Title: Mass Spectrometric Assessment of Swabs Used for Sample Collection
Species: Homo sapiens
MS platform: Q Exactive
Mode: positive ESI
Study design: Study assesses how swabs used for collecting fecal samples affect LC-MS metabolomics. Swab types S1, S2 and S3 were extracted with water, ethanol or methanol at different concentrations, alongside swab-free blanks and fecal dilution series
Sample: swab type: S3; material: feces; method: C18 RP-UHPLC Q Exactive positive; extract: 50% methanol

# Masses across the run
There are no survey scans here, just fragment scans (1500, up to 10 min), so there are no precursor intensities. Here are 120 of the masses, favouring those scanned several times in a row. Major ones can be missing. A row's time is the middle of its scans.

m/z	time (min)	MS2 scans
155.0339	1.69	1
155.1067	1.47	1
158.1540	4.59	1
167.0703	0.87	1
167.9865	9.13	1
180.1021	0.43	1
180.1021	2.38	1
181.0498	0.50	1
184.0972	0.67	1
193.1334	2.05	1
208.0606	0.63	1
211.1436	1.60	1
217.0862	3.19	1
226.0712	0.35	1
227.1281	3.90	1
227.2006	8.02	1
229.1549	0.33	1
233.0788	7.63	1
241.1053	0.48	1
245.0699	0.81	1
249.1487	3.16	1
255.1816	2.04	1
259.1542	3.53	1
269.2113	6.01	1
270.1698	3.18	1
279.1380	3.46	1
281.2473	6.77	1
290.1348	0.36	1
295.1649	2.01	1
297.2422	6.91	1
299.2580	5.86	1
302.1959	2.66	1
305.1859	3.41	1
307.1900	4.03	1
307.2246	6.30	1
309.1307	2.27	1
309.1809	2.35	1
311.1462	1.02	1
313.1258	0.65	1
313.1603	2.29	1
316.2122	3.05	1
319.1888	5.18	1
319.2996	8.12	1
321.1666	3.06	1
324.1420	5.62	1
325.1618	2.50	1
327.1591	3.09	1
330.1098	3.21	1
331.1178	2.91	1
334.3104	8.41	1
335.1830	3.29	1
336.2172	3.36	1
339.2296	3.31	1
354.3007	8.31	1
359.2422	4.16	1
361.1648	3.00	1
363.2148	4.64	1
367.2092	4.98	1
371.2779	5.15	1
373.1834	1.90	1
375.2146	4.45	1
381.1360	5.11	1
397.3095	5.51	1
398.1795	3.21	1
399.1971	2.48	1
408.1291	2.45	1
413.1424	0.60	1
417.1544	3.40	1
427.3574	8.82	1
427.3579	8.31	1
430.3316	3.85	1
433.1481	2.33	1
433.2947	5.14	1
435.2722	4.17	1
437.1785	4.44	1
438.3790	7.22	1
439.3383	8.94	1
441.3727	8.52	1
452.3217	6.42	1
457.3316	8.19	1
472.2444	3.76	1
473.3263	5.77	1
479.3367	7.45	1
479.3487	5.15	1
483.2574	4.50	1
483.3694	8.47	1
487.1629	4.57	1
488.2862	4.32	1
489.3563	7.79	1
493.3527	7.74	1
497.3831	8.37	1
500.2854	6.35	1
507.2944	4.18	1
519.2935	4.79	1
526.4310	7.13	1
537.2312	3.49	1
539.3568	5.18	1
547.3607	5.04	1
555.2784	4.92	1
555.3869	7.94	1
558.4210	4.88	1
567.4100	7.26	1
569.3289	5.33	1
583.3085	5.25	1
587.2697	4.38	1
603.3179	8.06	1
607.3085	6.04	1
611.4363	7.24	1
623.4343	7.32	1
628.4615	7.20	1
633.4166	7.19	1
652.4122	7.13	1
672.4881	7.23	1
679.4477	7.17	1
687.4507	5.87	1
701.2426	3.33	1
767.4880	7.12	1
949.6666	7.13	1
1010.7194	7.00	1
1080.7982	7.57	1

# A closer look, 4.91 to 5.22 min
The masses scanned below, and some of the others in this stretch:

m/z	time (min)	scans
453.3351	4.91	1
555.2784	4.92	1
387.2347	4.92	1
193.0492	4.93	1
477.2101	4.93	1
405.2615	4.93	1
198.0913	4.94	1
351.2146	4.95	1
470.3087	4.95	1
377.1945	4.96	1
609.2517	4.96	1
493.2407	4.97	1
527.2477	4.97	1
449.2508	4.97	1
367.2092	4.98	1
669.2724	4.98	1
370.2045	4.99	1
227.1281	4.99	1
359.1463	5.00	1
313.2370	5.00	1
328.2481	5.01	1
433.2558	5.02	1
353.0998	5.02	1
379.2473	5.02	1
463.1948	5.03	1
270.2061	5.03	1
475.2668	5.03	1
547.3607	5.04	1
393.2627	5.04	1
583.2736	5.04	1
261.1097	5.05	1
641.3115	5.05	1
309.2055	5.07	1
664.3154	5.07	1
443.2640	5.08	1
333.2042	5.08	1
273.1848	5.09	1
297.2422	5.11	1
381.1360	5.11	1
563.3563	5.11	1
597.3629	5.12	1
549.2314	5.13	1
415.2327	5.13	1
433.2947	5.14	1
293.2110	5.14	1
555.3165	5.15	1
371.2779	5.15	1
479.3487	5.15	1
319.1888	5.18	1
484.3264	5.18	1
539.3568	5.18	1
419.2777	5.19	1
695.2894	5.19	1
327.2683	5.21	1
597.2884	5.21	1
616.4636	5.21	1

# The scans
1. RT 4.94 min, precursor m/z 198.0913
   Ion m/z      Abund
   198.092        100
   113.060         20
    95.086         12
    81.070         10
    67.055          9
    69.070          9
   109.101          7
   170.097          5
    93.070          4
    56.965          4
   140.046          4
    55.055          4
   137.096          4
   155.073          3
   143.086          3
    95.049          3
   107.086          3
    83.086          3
Ion formula probably C13H12NO+. This spectrum alone may not be enough to confirm it.

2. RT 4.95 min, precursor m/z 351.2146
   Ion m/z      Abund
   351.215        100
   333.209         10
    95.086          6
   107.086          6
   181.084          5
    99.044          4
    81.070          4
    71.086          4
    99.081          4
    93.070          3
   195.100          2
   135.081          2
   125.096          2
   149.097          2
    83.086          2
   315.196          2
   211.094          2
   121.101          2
Ion formula probably C18H32NaO5+. This spectrum alone may not be enough to confirm it.
Assigned peaks: m/z 351.215 C18H32NaO5+ (precursor); m/z 211.094 C9H16NaO4+; m/z 195.100 C9H16NaO3+; m/z 181.084 C8H14NaO3+; m/z 149.097 C10H13O+; m/z 135.081 C9H11O+; m/z 125.096 C8H13O+; m/z 121.101 C9H13+; m/z 107.086 C8H11+; m/z 99.081 C6H11O+; m/z 99.044 C5H7O2+; m/z 95.086 C7H11+; m/z 93.070 C7H9+; m/z 83.086 C6H11+; m/z 81.070 C6H9+; m/z 71.086 C5H11+

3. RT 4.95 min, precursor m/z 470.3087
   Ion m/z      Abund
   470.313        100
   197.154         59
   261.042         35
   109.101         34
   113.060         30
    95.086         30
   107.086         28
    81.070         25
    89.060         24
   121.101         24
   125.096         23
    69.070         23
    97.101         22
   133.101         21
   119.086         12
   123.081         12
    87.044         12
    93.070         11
Small ions: 133.101 C10H13+, 125.096 C8H13O+, 123.081 C8H11O+, 121.101 C9H13+, 119.086 C9H11+, 113.060 C6H9O2+, 109.101 C8H13+, 107.086 C8H11+, 97.101 C7H13+, 95.086 C7H11+, 93.070 C7H9+, 89.060 C4H9O2+, 87.044 C4H7O2+, 81.070 C6H9+, 69.070 C5H9+. Often a marker: 89.060 (polyethylene glycol unit); isomers are possible. No formula scored well. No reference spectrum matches.

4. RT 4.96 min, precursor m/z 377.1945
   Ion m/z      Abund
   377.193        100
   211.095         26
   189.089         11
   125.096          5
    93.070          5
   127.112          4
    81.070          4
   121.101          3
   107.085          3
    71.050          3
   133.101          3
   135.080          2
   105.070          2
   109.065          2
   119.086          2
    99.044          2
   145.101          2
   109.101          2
Ion formula probably C19H30NaO6+. This ion alone may not settle the call.
Assigned peaks: m/z 377.193 C19H30NaO6+ (precursor); m/z 211.095 C9H16NaO4+; m/z 189.089 C10H14NaO2+; m/z 145.101 C11H13+; m/z 135.080 C9H11O+; m/z 133.101 C10H13+; m/z 127.112 C8H15O+; m/z 125.096 C8H13O+; m/z 121.101 C9H13+; m/z 119.086 C9H11+; m/z 109.101 C8H13+; m/z 109.065 C7H9O+; m/z 107.085 C8H11+; m/z 105.070 C8H9+; m/z 99.044 C5H7O2+; m/z 93.070 C7H9+; m/z 81.070 C6H9+; m/z 71.050 C4H7O+

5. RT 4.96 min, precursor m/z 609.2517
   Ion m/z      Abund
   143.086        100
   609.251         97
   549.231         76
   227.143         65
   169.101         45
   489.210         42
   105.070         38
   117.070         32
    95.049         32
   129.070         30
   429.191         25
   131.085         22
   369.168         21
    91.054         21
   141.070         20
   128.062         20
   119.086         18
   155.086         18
C28H42NaO13+; most likely C28H42O13 as [M+Na]+. No structure assigned.
Assigned peaks: m/z 609.251 C28H42NaO13+ (precursor); m/z 549.231 C26H38NaO11+ (C2H4O2 lost); m/z 489.210 C24H34NaO9+; m/z 369.168 C20H26NaO5+; m/z 227.143 C16H19O+; m/z 169.101 C13H13+; m/z 155.086 C12H11+; m/z 143.086 C11H11+; m/z 141.070 C11H9+; m/z 131.085 C10H11+; m/z 129.070 C10H9+; m/z 128.062 C10H8+•; m/z 119.086 C9H11+; m/z 117.070 C9H9+; m/z 105.070 C8H9+; m/z 95.049 C6H7O+; m/z 91.054 C7H7+

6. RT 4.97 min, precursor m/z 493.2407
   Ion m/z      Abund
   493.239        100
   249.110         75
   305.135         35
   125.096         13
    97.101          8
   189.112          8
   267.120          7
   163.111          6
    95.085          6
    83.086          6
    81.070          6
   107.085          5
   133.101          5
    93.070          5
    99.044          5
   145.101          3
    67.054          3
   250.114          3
C24H38NaO9+; most likely C24H38O9 as [M+Na]+. No structure assigned.
Assigned peaks: m/z 493.239 C24H38NaO9+ (precursor); m/z 305.135 C15H22NaO5+; m/z 267.120 C12H20NaO5+; m/z 249.110 C12H18NaO4+; m/z 189.112 C9H17O4+; m/z 163.111 C11H15O+; m/z 133.101 C10H13+; m/z 125.096 C8H13O+; m/z 107.085 C8H11+; m/z 99.044 C5H7O2+; m/z 97.101 C7H13+; m/z 95.085 C7H11+; m/z 93.070 C7H9+; m/z 83.086 C6H11+; m/z 81.070 C6H9+

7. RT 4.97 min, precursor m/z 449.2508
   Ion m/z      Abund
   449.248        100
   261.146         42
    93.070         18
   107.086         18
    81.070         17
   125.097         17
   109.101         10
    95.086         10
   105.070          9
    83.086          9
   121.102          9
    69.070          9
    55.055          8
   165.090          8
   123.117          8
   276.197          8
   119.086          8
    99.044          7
Small ions: 125.097 C8H13O+, 123.117 C9H15+, 121.102 C9H13+, 119.086 C9H11+, 109.101 C8H13+, 107.086 C8H11+, 105.070 C8H9+, 99.044 C5H7O2+, 95.086 C7H11+, 93.070 C7H9+, 83.086 C6H11+, 81.070 C6H9+, 69.070 C5H9+, 55.055 C4H7+. Candidate ion formulas, none certain: C23H38NaO7+, score 0.20. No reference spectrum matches.

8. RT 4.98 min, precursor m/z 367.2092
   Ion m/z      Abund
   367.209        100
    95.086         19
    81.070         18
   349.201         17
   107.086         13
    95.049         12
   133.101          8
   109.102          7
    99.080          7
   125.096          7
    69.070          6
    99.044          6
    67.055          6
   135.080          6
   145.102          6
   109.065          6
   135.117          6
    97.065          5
Ion formula probably C18H32NaO6+.
Assigned peaks: m/z 367.209 C18H32NaO6+ (precursor); m/z 145.102 C11H13+; m/z 135.117 C10H15+; m/z 135.080 C9H11O+; m/z 133.101 C10H13+; m/z 125.096 C8H13O+; m/z 109.102 C8H13+; m/z 109.065 C7H9O+; m/z 107.086 C8H11+; m/z 99.080 C6H11O+; m/z 99.044 C5H7O2+; m/z 97.065 C6H9O+; m/z 95.086 C7H11+; m/z 95.049 C6H7O+; m/z 81.070 C6H9+; m/z 69.070 C5H9+; m/z 67.055 C5H7+

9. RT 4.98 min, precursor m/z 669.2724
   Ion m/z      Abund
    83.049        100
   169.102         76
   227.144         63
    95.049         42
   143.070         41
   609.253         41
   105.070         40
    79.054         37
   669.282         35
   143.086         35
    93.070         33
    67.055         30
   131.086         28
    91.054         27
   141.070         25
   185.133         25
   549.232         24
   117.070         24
Ion formula probably C30H46NaO15+. This ion alone may not settle the call.
Assigned peaks: m/z 669.282 C30H46NaO15+ (precursor); m/z 609.253 C28H42NaO13+ (C2H4O2 lost); m/z 227.144 C16H19O+; m/z 185.133 C14H17+; m/z 169.102 C13H13+; m/z 143.086 C11H11+; m/z 143.070 C7H11O3+; m/z 141.070 C11H9+; m/z 131.086 C10H11+; m/z 117.070 C9H9+; m/z 105.070 C8H9+; m/z 95.049 C6H7O+; m/z 93.070 C7H9+; m/z 91.054 C7H7+; m/z 83.049 C5H7O+; m/z 79.054 C6H7+; m/z 67.055 C5H7+

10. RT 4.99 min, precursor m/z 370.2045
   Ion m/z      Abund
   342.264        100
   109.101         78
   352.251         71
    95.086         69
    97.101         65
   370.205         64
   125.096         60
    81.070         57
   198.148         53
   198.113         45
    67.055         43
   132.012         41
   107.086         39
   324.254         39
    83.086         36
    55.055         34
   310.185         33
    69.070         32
C19H32NO4S+; most likely C19H31NO4S as [M+H]+. No structure assigned. Likely class: Carboxylic acids and derivatives. A better scan would help confirm this.
Assigned peaks: m/z 370.205 C19H32NO4S+ (precursor); m/z 310.185 C17H28NO2S+ (C2H4O2 lost); m/z 198.148 C11H20NO2+; m/z 198.113 C10H16NO3+; m/z 132.012 C4H6NO2S+; m/z 125.096 C8H13O+; m/z 109.101 C8H13+; m/z 107.086 C8H11+; m/z 97.101 C7H13+; m/z 95.086 C7H11+; m/z 83.086 C6H11+; m/z 81.070 C6H9+; m/z 69.070 C5H9+; m/z 67.055 C5H7+; m/z 55.055 C4H7+

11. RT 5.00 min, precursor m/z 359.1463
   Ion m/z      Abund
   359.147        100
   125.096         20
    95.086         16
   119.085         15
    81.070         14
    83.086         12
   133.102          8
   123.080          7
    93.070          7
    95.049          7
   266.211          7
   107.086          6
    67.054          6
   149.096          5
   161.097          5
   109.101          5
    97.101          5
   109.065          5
Small ions: 149.096 C10H13O+, 133.102 C10H13+, 125.096 C8H13O+, 123.080 C8H11O+, 119.085 C9H11+, 109.101 C8H13+, 107.086 C8H11+, 97.101 C7H13+, 95.086 C7H11+, 95.049 C6H7O+, 93.070 C7H9+, 83.086 C6H11+, 81.070 C6H9+, 67.054 C5H7+. No formula scored well. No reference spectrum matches.

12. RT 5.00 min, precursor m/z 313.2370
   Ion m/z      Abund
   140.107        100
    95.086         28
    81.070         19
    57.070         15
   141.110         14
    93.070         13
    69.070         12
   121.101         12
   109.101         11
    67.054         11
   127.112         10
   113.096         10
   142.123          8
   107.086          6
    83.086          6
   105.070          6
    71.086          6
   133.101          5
Ion formula probably C18H33O4+.
Assigned peaks: m/z 133.101 C10H13+; m/z 127.112 C8H15O+; m/z 121.101 C9H13+; m/z 113.096 C7H13O+; m/z 109.101 C8H13+; m/z 107.086 C8H11+; m/z 105.070 C8H9+; m/z 95.086 C7H11+; m/z 93.070 C7H9+; m/z 83.086 C6H11+; m/z 81.070 C6H9+; m/z 71.086 C5H11+; m/z 69.070 C5H9+; m/z 67.054 C5H7+; m/z 57.070 C4H9+

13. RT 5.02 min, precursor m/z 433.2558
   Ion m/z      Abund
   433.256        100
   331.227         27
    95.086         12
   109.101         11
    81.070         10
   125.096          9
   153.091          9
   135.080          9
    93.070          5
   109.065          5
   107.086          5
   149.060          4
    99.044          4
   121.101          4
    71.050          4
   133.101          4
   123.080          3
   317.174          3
Small ions: 135.080 C9H11O+, 133.101 C10H13+, 125.096 C8H13O+, 123.080 C8H11O+, 121.101 C9H13+, 109.101 C8H13+, 109.065 C7H9O+, 107.086 C8H11+, 95.086 C7H11+, 93.070 C7H9+, 81.070 C6H9+, 71.050 C4H7O+. Candidate ion formulas, none certain: C23H38NaO6+, score 0.21. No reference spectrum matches. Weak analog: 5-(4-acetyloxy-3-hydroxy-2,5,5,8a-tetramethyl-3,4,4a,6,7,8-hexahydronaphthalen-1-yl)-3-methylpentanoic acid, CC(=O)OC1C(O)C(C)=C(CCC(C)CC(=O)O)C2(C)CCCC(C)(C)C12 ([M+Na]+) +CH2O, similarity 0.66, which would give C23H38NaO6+.

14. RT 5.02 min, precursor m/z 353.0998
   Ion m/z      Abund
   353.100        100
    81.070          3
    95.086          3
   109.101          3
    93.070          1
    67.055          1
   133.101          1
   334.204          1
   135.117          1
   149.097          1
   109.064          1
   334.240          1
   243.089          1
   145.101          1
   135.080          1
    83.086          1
Ion formula probably C18H18NaO6+.
Assigned peaks: m/z 353.100 C18H18NaO6+ (precursor); m/z 149.097 C10H13O+; m/z 145.101 C11H13+; m/z 135.117 C10H15+; m/z 135.080 C9H11O+; m/z 133.101 C10H13+; m/z 109.101 C8H13+; m/z 109.064 C7H9O+; m/z 95.086 C7H11+; m/z 93.070 C7H9+; m/z 83.086 C6H11+; m/z 81.070 C6H9+; m/z 67.055 C5H7+

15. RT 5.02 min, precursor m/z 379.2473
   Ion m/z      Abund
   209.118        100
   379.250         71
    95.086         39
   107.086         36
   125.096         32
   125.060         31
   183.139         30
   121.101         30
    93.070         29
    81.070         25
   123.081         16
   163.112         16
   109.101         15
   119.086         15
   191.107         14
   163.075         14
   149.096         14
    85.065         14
Ion formula C22H35O5+; adduct and structure open.
Assigned peaks: m/z 379.250 C22H35O5+ (precursor); m/z 209.118 C12H17O3+; m/z 191.107 C12H15O2+; m/z 183.139 C11H19O2+; m/z 163.112 C11H15O+; m/z 163.075 C10H11O2+; m/z 149.096 C10H13O+; m/z 125.096 C8H13O+; m/z 125.060 C7H9O2+; m/z 123.081 C8H11O+; m/z 121.101 C9H13+; m/z 119.086 C9H11+; m/z 109.101 C8H13+; m/z 107.086 C8H11+; m/z 95.086 C7H11+; m/z 93.070 C7H9+; m/z 85.065 C5H9O+; m/z 81.070 C6H9+

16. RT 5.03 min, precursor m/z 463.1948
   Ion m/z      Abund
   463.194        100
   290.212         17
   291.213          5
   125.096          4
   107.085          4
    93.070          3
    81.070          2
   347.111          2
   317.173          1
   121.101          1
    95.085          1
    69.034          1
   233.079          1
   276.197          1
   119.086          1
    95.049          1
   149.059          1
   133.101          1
Small ions: 133.101 C10H13+, 125.096 C8H13O+, 121.101 C9H13+, 119.086 C9H11+, 107.085 C8H11+, 95.085 C7H11+, 95.049 C6H7O+, 93.070 C7H9+, 81.070 C6H9+, 69.034 C4H5O+. Candidate ion formulas, none certain: C18H32N4O8P+, score 0.11. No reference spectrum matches.

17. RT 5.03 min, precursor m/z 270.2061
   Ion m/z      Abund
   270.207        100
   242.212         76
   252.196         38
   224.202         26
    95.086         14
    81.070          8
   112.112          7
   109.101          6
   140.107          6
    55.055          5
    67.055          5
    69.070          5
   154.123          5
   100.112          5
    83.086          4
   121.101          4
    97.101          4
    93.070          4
Ion formula C15H28NO3+; adduct and structure open.
Assigned peaks: m/z 270.207 C15H28NO3+ (precursor); m/z 252.196 C15H26NO2+ (H2O lost); m/z 242.212 C14H28NO2+ (CO lost); m/z 224.202 C14H26NO+ (CH2O2 lost); m/z 154.123 C9H16NO+; m/z 140.107 C8H14NO+; m/z 121.101 C9H13+; m/z 112.112 C7H14N+; m/z 109.101 C8H13+; m/z 100.112 C6H14N+; m/z 97.101 C7H13+; m/z 95.086 C7H11+; m/z 93.070 C7H9+; m/z 83.086 C6H11+; m/z 81.070 C6H9+; m/z 69.070 C5H9+; m/z 67.055 C5H7+; m/z 55.055 C4H7+

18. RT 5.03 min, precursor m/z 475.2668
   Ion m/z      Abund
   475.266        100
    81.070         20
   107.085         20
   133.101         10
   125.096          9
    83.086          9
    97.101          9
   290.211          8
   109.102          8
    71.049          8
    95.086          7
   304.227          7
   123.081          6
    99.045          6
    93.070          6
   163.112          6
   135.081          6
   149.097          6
Small ions: 163.112 C11H15O+, 149.097 C10H13O+, 135.081 C9H11O+, 133.101 C10H13+, 125.096 C8H13O+, 123.081 C8H11O+, 109.102 C8H13+, 107.085 C8H11+, 99.045 C5H7O2+, 97.101 C7H13+, 95.086 C7H11+, 93.070 C7H9+, 83.086 C6H11+, 81.070 C6H9+, 71.049 C4H7O+. No formula scored well. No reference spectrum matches. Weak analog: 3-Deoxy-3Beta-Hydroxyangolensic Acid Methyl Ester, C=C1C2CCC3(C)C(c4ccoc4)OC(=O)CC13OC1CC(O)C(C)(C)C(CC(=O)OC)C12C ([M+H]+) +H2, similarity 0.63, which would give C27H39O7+.

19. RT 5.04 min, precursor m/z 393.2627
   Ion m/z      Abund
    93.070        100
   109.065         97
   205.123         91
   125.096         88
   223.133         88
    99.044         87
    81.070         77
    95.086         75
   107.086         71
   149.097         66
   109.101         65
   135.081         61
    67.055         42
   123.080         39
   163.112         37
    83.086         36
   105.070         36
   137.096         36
Candidate ion formulas, none certain: C23H37O5+, score 0.75. Assuming C23H37O5+: peaks explained: 223.133 C13H19O3+, 205.123 C13H17O2+, 163.112 C11H15O+, 149.097 C10H13O+, 137.096 C9H13O+, 135.081 C9H11O+, 125.096 C8H13O+, 123.080 C8H11O+, 109.101 C8H13+, 109.065 C7H9O+, 107.086 C8H11+, 105.070 C8H9+, 99.044 C5H7O2+, 95.086 C7H11+, 93.070 C7H9+, 83.086 C6H11+, 81.070 C6H9+, 67.055 C5H7+. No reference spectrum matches. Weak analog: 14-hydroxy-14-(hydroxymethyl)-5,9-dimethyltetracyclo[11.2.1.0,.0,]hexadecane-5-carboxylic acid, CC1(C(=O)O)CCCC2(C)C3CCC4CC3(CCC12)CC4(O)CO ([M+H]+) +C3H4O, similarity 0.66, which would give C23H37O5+.

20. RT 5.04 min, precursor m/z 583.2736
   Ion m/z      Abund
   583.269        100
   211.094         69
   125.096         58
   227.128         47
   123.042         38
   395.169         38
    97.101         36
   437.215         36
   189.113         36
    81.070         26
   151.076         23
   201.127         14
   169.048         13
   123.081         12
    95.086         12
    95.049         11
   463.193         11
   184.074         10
Mass differences fit C6H10O4 to 437.215. Small ions: 125.096 C8H13O+, 123.081 C8H11O+, 97.101 C7H13+, 95.086 C7H11+, 95.049 C6H7O+, 81.070 C6H9+. Candidate ion formulas, none certain: C27H44NaO12+, score 0.16. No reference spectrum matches.

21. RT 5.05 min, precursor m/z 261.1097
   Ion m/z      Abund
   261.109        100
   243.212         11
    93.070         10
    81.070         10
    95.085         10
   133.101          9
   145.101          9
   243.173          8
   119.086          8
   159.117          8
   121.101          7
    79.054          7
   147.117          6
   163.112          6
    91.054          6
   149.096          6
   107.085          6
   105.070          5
C13H18NaO4+; most likely C13H18O4 as [M+Na]+. No structure assigned.
Assigned peaks: m/z 261.109 C13H18NaO4+ (precursor); m/z 163.112 C11H15O+ (C2H3NaO3 lost); m/z 159.117 C12H15+; m/z 149.096 C10H13O+; m/z 147.117 C11H15+; m/z 145.101 C11H13+; m/z 133.101 C10H13+; m/z 121.101 C9H13+; m/z 119.086 C9H11+; m/z 107.085 C8H11+; m/z 105.070 C8H9+; m/z 95.085 C7H11+; m/z 93.070 C7H9+; m/z 91.054 C7H7+; m/z 81.070 C6H9+; m/z 79.054 C6H7+

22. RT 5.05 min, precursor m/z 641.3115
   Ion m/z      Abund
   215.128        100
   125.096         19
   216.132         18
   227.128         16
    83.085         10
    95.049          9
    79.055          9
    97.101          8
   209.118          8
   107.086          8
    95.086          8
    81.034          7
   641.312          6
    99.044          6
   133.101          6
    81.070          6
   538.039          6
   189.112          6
Small ions: 133.101 C10H13+, 125.096 C8H13O+, 107.086 C8H11+, 99.044 C5H7O2+, 97.101 C7H13+, 95.086 C7H11+, 95.049 C6H7O+, 83.085 C6H11+, 81.070 C6H9+, 81.034 C5H5O+, 79.055 C6H7+. No formula scored well. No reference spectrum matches.

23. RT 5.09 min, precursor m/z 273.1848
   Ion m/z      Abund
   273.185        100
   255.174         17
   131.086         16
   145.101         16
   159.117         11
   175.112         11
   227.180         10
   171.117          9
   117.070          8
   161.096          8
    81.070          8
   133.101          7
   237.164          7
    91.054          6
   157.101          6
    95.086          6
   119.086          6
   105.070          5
Ion formula C18H25O2+; adduct and structure open.
Assigned peaks: m/z 273.185 C18H25O2+ (precursor); m/z 255.174 C18H23O+ (H2O lost); m/z 237.164 C18H21+ (2 H2O lost); m/z 227.180 C17H23+ (CH2O2 lost); m/z 175.112 C12H15O+ (C6H10O lost); m/z 171.117 C13H15+; m/z 161.096 C11H13O+; m/z 159.117 C12H15+; m/z 157.101 C12H13+; m/z 145.101 C11H13+; m/z 133.101 C10H13+; m/z 131.086 C10H11+; m/z 119.086 C9H11+; m/z 117.070 C9H9+; m/z 105.070 C8H9+; m/z 95.086 C7H11+; m/z 91.054 C7H7+; m/z 81.070 C6H9+

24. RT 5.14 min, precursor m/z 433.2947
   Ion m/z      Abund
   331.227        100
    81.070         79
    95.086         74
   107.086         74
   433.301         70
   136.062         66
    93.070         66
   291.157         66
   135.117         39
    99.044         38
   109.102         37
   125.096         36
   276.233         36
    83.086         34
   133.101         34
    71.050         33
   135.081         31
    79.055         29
Ion formula probably C26H41O5+. This spectrum alone may not be enough to confirm it.
Assigned peaks: m/z 331.227 C21H31O3+; m/z 135.117 C10H15+; m/z 135.081 C9H11O+; m/z 133.101 C10H13+; m/z 125.096 C8H13O+; m/z 109.102 C8H13+; m/z 107.086 C8H11+; m/z 99.044 C5H7O2+; m/z 95.086 C7H11+; m/z 93.070 C7H9+; m/z 83.086 C6H11+; m/z 81.070 C6H9+; m/z 79.055 C6H7+; m/z 71.050 C4H7O+

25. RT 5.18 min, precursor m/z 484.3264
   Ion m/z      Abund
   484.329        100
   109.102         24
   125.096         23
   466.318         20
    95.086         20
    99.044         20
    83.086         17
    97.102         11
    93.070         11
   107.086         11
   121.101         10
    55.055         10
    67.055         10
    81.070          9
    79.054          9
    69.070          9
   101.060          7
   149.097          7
C26H46NO7+ fits the precursor's mass; [M+H]+ of C26H45NO7. Structure not assigned.
Assigned peaks: m/z 484.329 C26H46NO7+ (precursor); m/z 466.318 C26H44NO6+ (H2O lost); m/z 149.097 C10H13O+; m/z 125.096 C8H13O+; m/z 121.101 C9H13+; m/z 109.102 C8H13+; m/z 107.086 C8H11+; m/z 101.060 C5H9O2+; m/z 99.044 C5H7O2+; m/z 97.102 C7H13+; m/z 95.086 C7H11+; m/z 93.070 C7H9+; m/z 83.086 C6H11+; m/z 81.070 C6H9+; m/z 79.054 C6H7+; m/z 69.070 C5H9+; m/z 67.055 C5H7+; m/z 55.055 C4H7+

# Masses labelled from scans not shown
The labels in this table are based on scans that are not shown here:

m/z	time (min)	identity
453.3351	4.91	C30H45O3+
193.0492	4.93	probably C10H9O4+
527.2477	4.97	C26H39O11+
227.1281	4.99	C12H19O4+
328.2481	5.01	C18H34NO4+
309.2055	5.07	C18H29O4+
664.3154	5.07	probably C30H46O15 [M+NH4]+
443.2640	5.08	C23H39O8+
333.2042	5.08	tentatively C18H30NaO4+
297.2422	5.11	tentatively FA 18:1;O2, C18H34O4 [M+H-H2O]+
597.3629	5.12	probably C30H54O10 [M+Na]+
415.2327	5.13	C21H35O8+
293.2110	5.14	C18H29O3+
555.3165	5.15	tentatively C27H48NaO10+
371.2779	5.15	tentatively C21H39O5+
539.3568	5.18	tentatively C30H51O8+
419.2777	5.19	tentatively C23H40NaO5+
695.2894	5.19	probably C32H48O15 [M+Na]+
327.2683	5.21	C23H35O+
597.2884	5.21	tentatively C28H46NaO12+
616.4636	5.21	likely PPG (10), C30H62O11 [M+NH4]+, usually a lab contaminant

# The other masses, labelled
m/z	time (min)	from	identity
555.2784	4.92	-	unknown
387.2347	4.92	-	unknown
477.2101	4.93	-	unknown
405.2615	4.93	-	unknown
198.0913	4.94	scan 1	tentatively C13H12NO+
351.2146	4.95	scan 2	tentatively C18H32NaO5+
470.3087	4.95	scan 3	unknown
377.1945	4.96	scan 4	tentatively C19H30NaO6+
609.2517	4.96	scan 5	probably C28H42O13 [M+Na]+
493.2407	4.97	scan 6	probably C24H38O9 [M+Na]+
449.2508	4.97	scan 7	unknown
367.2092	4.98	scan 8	tentatively C18H32NaO6+
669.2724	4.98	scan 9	tentatively C30H46NaO15+
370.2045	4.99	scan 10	probably C19H31NO4S [M+H]+
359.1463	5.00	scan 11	unknown
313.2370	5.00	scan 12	tentatively C18H33O4+
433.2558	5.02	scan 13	unknown
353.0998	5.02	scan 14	tentatively C18H18NaO6+
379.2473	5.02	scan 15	C22H35O5+
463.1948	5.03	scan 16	unknown
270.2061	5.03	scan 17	C15H28NO3+
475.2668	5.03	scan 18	unknown
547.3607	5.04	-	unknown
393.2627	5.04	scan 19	unknown
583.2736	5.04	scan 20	unknown
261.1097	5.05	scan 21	probably C13H18O4 [M+Na]+
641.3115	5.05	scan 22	unknown
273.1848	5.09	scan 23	C18H25O2+
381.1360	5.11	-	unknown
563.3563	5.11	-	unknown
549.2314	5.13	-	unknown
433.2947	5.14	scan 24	tentatively C26H41O5+
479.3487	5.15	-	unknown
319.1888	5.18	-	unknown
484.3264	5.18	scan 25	probably C26H45NO7 [M+H]+